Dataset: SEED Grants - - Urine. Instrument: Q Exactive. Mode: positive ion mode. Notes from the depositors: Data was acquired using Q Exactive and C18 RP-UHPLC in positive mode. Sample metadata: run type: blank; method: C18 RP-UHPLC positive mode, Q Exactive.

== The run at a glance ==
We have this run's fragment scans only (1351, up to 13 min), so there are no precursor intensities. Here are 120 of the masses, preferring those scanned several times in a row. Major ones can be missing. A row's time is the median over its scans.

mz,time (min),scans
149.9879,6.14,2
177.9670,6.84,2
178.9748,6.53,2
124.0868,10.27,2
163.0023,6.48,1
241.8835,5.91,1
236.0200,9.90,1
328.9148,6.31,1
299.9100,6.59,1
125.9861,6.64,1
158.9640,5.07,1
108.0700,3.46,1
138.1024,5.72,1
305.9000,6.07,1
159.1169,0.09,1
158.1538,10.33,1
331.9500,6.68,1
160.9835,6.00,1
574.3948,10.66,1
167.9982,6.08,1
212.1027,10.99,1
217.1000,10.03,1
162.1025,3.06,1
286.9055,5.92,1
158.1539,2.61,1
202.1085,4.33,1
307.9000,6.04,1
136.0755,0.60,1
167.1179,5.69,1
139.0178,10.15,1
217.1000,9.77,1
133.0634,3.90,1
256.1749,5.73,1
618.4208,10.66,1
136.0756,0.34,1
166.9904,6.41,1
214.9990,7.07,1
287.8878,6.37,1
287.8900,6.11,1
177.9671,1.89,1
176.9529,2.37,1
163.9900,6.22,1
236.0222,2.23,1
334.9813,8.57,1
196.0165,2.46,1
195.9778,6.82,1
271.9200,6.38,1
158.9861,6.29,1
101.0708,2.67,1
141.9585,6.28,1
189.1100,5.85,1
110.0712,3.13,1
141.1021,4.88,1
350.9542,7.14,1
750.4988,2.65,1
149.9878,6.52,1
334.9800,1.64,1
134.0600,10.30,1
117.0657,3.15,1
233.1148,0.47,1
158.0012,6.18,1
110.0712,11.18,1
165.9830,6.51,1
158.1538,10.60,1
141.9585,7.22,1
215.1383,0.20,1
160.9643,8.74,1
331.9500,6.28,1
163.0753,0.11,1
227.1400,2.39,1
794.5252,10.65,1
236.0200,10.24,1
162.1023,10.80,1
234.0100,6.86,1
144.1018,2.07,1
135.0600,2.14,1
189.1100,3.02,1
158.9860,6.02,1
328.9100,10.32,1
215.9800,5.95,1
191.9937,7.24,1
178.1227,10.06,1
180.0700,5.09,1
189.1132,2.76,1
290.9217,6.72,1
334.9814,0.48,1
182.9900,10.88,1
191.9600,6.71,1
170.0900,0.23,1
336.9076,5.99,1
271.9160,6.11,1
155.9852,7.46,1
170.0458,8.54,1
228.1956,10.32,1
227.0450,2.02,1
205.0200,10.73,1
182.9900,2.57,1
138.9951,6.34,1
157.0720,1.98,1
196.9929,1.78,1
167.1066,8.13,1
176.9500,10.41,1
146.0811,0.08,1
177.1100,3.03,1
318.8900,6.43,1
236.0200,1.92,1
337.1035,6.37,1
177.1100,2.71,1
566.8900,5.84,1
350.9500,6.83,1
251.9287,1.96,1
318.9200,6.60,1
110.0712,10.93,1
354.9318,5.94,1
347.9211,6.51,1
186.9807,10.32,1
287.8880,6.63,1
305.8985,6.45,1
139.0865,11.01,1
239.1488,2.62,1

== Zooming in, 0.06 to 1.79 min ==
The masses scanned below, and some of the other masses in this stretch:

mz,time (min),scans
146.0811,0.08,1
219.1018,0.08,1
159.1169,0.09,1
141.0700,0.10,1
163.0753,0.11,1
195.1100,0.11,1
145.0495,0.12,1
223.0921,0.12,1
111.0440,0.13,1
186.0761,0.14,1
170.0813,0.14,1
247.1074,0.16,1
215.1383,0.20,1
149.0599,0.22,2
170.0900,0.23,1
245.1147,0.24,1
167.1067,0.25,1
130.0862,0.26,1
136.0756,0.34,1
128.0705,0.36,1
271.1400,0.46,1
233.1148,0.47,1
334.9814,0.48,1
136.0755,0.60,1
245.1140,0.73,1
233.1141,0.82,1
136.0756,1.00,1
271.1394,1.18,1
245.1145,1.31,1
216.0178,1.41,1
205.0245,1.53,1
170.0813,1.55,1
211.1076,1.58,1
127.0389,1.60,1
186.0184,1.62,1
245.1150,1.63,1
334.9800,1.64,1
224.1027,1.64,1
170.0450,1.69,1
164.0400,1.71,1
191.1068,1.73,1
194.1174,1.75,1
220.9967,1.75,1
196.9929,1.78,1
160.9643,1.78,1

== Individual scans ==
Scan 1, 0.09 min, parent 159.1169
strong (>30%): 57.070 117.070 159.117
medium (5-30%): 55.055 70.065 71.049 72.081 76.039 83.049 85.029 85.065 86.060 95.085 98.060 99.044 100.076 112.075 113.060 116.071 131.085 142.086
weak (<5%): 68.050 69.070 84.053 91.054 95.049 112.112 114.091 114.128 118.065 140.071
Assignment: Composition C12H15+; not identified further. May be an in-source fragment.

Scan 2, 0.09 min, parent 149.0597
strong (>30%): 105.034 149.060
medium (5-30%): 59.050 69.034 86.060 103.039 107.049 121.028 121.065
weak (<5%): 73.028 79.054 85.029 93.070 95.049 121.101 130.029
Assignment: Composition C9H9O2+; not identified further.
Peak assignments:
  149.060 C9H9O2+ precursor
  121.065 C8H9O+ loss of CO
  121.028 C7H5O2+ loss of C2H4
  107.049 C7H7O+ loss of C2H2O
  105.034 C7H5O+ loss of C2H4O
  93.070 C7H9+ loss of C2O2
  85.029 C4H5O2+ loss of C5H4
  69.034 C4H5O+ loss of C5H4O
Structure candidates, most likely first:
  Vinyl benzoate, C=COC(=O)c1ccccc1 as [M+H]+, p=16%
  2-Hydroxyethyl benzoate, O=C(OCCO)c1ccccc1 as [M+H-H2O]+, p=6%
  Cinnamic acid, O=C(O)C=Cc1ccccc1 as [M+H]+, p=5%
  not listed, p=73%

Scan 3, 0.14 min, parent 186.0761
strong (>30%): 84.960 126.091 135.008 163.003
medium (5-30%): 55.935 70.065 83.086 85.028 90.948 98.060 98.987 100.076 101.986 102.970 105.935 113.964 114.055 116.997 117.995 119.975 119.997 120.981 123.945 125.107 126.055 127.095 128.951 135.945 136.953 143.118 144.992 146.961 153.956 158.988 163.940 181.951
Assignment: Composition C8H12NO4+; not identified further. This scan alone may not settle the call. Some main peaks are unassigned, so the spectrum may be mixed.

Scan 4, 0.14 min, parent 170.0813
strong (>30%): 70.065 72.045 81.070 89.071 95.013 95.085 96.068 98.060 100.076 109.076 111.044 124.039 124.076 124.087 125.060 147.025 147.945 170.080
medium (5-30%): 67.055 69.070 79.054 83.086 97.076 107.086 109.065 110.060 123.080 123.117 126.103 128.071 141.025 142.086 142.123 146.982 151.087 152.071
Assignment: Composition C8H12NO3+; not identified further.
Peak assignments:
  170.080 C8H12NO3+ precursor
  152.071 C8H10NO2+ loss of H2O
  142.086 C7H12NO2+ loss of CO
  128.071 C6H10NO2+ loss of C2H2O
  125.060 C7H9O2+ loss of CH3NO
  124.076 C7H10NO+ loss of CH2O2
  124.039 C6H6NO2+ loss of C2H6O
  111.044 C6H7O2+ loss of C2H5NO
  110.060 C6H8NO+ loss of C2H4O2
  109.065 C7H9O+ loss of CH3NO2
  100.076 C5H10NO+ loss of C3H2O2
  98.060 C5H8NO+ loss of C3H4O2
  95.085 C7H11+ loss of CHNO3
  95.013 C5H3O2+ loss of C3H9NO
  83.086 C6H11+ loss of C2HNO3
  81.070 C6H9+ loss of C2H3NO3
  79.054 C6H7+ loss of C2H5NO3
  72.045 C3H6NO+ loss of C5H6O2
  70.065 C4H8N+
  69.070 C5H9+
  67.055 C5H7+
Structure candidates for C8H11NO3 [M+H]+, most likely first:
  2-[[(2E,4E)-hexa-2,4-dienoyl]amino]acetic acid, CC=CC=CC(=O)NCC(=O)O (in silico), p=11%
  not listed, p=89%

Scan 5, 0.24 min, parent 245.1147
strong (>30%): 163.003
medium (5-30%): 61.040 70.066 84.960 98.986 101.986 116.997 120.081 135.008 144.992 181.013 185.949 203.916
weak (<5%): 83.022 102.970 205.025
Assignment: Fragments with one fitting formula: 120.081 C8H10N+, 70.066 C4H8N+.

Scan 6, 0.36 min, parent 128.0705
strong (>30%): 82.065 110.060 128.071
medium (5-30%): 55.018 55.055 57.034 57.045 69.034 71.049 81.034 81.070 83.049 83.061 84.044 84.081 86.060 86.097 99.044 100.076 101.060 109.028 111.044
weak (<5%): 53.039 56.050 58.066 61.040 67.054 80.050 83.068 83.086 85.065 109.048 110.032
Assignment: Composition C6H10NO2+; not identified further.
Peak assignments:
  128.071 C6H10NO2+ precursor
  111.044 C6H7O2+ loss of NH3
  110.060 C6H8NO+ loss of H2O
  101.060 C5H9O2+ loss of HCN
  100.076 C5H10NO+ loss of CO
  99.044 C5H7O2+ loss of CH3N
  86.060 C4H8NO+ loss of C2H2O
  85.065 C5H9O+ loss of HNCO
  84.081 C5H10N+ loss of CO2
  84.044 C4H6NO+ loss of C2H4O
  83.049 C5H7O+ loss of CH3NO
  82.065 C5H8N+ loss of CH2O2
  81.034 C5H5O+ loss of CH5NO
  80.050 C5H6N+ loss of CH4O2
  71.049 C4H7O+ loss of C2H3NO
  69.034 C4H5O+ loss of C2H5NO
  67.054 C5H7+ loss of CH3NO2
  58.066 C3H8N+ loss of C3H2O2
  57.034 C3H5O+ loss of C3H5NO
  56.050 C3H6N+ loss of C3H4O2
  55.055 C4H7+ loss of C2H3NO2
  55.018 C3H3O+ loss of C3H7NO
  53.039 C4H5+ loss of C2H5NO2

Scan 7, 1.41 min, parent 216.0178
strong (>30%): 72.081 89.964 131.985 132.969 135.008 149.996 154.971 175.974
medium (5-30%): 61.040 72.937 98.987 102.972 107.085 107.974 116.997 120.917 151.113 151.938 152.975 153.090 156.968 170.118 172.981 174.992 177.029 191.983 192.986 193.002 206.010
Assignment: No confident match or formula.

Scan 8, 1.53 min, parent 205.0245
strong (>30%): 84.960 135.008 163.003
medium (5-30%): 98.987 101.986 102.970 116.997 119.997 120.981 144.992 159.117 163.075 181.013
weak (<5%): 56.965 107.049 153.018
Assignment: Probably not a sample metabolite as such: calcium adduct ion, CaC3H9N4O4+.

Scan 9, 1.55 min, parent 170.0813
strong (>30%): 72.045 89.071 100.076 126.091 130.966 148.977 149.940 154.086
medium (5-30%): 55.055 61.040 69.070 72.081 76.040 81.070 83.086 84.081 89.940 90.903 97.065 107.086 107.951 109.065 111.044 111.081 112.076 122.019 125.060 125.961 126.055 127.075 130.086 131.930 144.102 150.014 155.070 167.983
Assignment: Composition C8H12NO3+; not identified further. This scan alone may not settle the call.

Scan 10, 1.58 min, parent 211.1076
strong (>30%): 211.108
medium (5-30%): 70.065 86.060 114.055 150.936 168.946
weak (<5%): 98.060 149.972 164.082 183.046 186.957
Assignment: Likely formula C10H14N2O3 ([M+H]+, ion C10H15N2O3+). Class: Carboxylic acids and derivatives.
Peak assignments:
  211.108 C10H15N2O3+ precursor
  114.055 C5H8NO2+ loss of C5H7NO
  98.060 C5H8NO+
  86.060 C4H8NO+
  70.065 C4H8N+
Structure candidates for C10H14N2O3 [M+H]+, most likely first:
  Cyclic-Pro-hyp, O=C1C2CC(O)CN2C(=O)C2CCCN12, p=35%
  not listed, p=65%

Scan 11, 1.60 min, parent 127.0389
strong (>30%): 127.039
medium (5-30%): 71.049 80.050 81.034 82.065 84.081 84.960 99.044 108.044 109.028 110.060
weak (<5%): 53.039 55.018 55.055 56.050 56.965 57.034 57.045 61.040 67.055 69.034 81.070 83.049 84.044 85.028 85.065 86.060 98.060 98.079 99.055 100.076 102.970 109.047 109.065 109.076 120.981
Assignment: Losses from the precursor: H2O to 109.028, CO to 99.044, CH2O2 to 81.034. Fragments with one fitting formula: 109.028 C6H5O2+, 99.044 C5H7O2+, 85.028 C4H5O2+, 83.049 C5H7O+, 81.034 C5H5O+, 71.049 C4H7O+, 69.034 C4H5O+, 67.055 C5H7+, 57.045 C2H5N2+, 57.034 C3H5O+, 55.055 C4H7+, 55.018 C3H3O+, 53.039 C4H5+.

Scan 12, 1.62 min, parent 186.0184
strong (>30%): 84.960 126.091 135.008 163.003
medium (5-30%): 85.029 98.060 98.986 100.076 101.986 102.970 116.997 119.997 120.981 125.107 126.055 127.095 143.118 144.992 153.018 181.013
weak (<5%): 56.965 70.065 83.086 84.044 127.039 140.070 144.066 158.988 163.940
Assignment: No confident match or formula.

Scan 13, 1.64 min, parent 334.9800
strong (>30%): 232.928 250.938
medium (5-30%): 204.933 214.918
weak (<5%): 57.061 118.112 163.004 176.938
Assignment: Likely inorganic or metal-containing ion.

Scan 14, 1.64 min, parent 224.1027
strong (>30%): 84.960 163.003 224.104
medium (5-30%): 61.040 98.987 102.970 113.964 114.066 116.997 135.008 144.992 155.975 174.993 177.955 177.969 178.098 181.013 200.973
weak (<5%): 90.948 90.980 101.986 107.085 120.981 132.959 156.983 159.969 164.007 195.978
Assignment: Best ion formula, uncertain: C10H14N3O3+. This spectrum alone may not be enough to confirm it. Some main peaks are unassigned, so the spectrum may be mixed.

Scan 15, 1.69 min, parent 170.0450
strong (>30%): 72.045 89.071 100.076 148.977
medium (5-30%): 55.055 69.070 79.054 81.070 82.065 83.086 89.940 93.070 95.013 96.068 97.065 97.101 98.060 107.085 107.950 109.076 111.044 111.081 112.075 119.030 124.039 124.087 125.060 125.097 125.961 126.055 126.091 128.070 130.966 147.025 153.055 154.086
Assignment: Best ion formula, uncertain: C7H8NO4+. This spectrum alone may not be enough to confirm it. Some main peaks are unassigned, so the spectrum may be mixed.

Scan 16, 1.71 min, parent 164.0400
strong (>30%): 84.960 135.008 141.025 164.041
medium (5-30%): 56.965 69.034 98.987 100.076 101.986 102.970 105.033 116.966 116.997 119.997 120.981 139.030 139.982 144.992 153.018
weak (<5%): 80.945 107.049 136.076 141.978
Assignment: No annotation.

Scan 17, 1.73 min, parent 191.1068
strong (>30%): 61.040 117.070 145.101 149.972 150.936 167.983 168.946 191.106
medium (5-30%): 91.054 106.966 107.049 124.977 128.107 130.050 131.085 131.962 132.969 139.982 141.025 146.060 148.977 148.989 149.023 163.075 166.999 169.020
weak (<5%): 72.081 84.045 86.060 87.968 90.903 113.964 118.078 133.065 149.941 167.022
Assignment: Best ion formula, uncertain: C12H15O2+. This spectrum alone may not be enough to confirm it. Some main peaks are unassigned, so the spectrum may be mixed.

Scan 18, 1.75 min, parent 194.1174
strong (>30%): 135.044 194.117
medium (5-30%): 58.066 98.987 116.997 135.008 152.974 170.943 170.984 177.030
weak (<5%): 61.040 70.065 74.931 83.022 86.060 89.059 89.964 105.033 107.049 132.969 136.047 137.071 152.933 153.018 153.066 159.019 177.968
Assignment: Composition C11H16NO2+; not identified further.

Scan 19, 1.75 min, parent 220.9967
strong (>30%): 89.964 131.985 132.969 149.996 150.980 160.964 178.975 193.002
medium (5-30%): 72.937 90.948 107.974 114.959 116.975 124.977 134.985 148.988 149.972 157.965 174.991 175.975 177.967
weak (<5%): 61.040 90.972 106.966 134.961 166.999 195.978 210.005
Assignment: Likely inorganic or metal-containing ion.

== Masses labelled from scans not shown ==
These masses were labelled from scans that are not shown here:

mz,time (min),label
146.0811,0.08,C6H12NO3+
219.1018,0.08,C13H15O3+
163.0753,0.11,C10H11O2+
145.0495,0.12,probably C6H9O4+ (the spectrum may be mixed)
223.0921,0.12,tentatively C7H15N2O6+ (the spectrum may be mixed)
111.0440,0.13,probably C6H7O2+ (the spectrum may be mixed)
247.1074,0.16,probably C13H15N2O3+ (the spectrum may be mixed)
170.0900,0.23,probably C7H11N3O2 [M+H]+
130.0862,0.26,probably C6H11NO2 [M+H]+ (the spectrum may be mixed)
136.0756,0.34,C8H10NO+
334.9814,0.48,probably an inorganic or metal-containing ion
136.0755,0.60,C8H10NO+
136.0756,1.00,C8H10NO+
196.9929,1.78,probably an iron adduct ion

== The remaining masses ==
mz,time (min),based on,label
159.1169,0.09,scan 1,probably C12H15+
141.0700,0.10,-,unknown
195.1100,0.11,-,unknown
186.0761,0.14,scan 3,probably C8H12NO4+ (the spectrum may be mixed)
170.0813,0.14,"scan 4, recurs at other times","C8H12NO3+ (perhaps background, or a peak's tail)"
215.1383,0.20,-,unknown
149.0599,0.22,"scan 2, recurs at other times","C9H9O2+ (perhaps background, or a peak's tail)"
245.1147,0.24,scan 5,unknown
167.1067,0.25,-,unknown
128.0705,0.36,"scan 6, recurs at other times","C6H10NO2+ (perhaps background, or a peak's tail)"
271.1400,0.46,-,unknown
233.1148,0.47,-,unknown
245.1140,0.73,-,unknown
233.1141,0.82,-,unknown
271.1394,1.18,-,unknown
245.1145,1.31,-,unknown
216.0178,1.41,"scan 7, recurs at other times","unknown (perhaps background, or a peak's tail)"
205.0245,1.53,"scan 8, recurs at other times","probably a calcium adduct ion (perhaps background, or a peak's tail)"
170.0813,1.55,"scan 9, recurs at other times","probably C8H12NO3+ (perhaps background, or a peak's tail)"
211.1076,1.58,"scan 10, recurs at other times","probably C10H14N2O3 [M+H]+ (perhaps background, or a peak's tail)"
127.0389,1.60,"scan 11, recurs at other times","unknown (perhaps background, or a peak's tail)"
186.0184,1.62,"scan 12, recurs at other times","unknown (perhaps background, or a peak's tail)"
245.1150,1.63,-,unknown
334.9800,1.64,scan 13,probably an inorganic or metal-containing ion
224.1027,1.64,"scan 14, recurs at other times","tentatively C10H14N3O3+ (the spectrum may be mixed) (perhaps background, or a peak's tail)"
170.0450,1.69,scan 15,tentatively C7H8NO4+ (the spectrum may be mixed)
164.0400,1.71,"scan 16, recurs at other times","unknown (perhaps background, or a peak's tail)"
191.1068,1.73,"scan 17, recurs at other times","tentatively C12H15O2+ (the spectrum may be mixed) (perhaps background, or a peak's tail)"
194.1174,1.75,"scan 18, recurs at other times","probably C11H16NO2+ (perhaps background, or a peak's tail)"
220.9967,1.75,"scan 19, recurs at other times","probably an inorganic or metal-containing ion (perhaps background, or a peak's tail)"
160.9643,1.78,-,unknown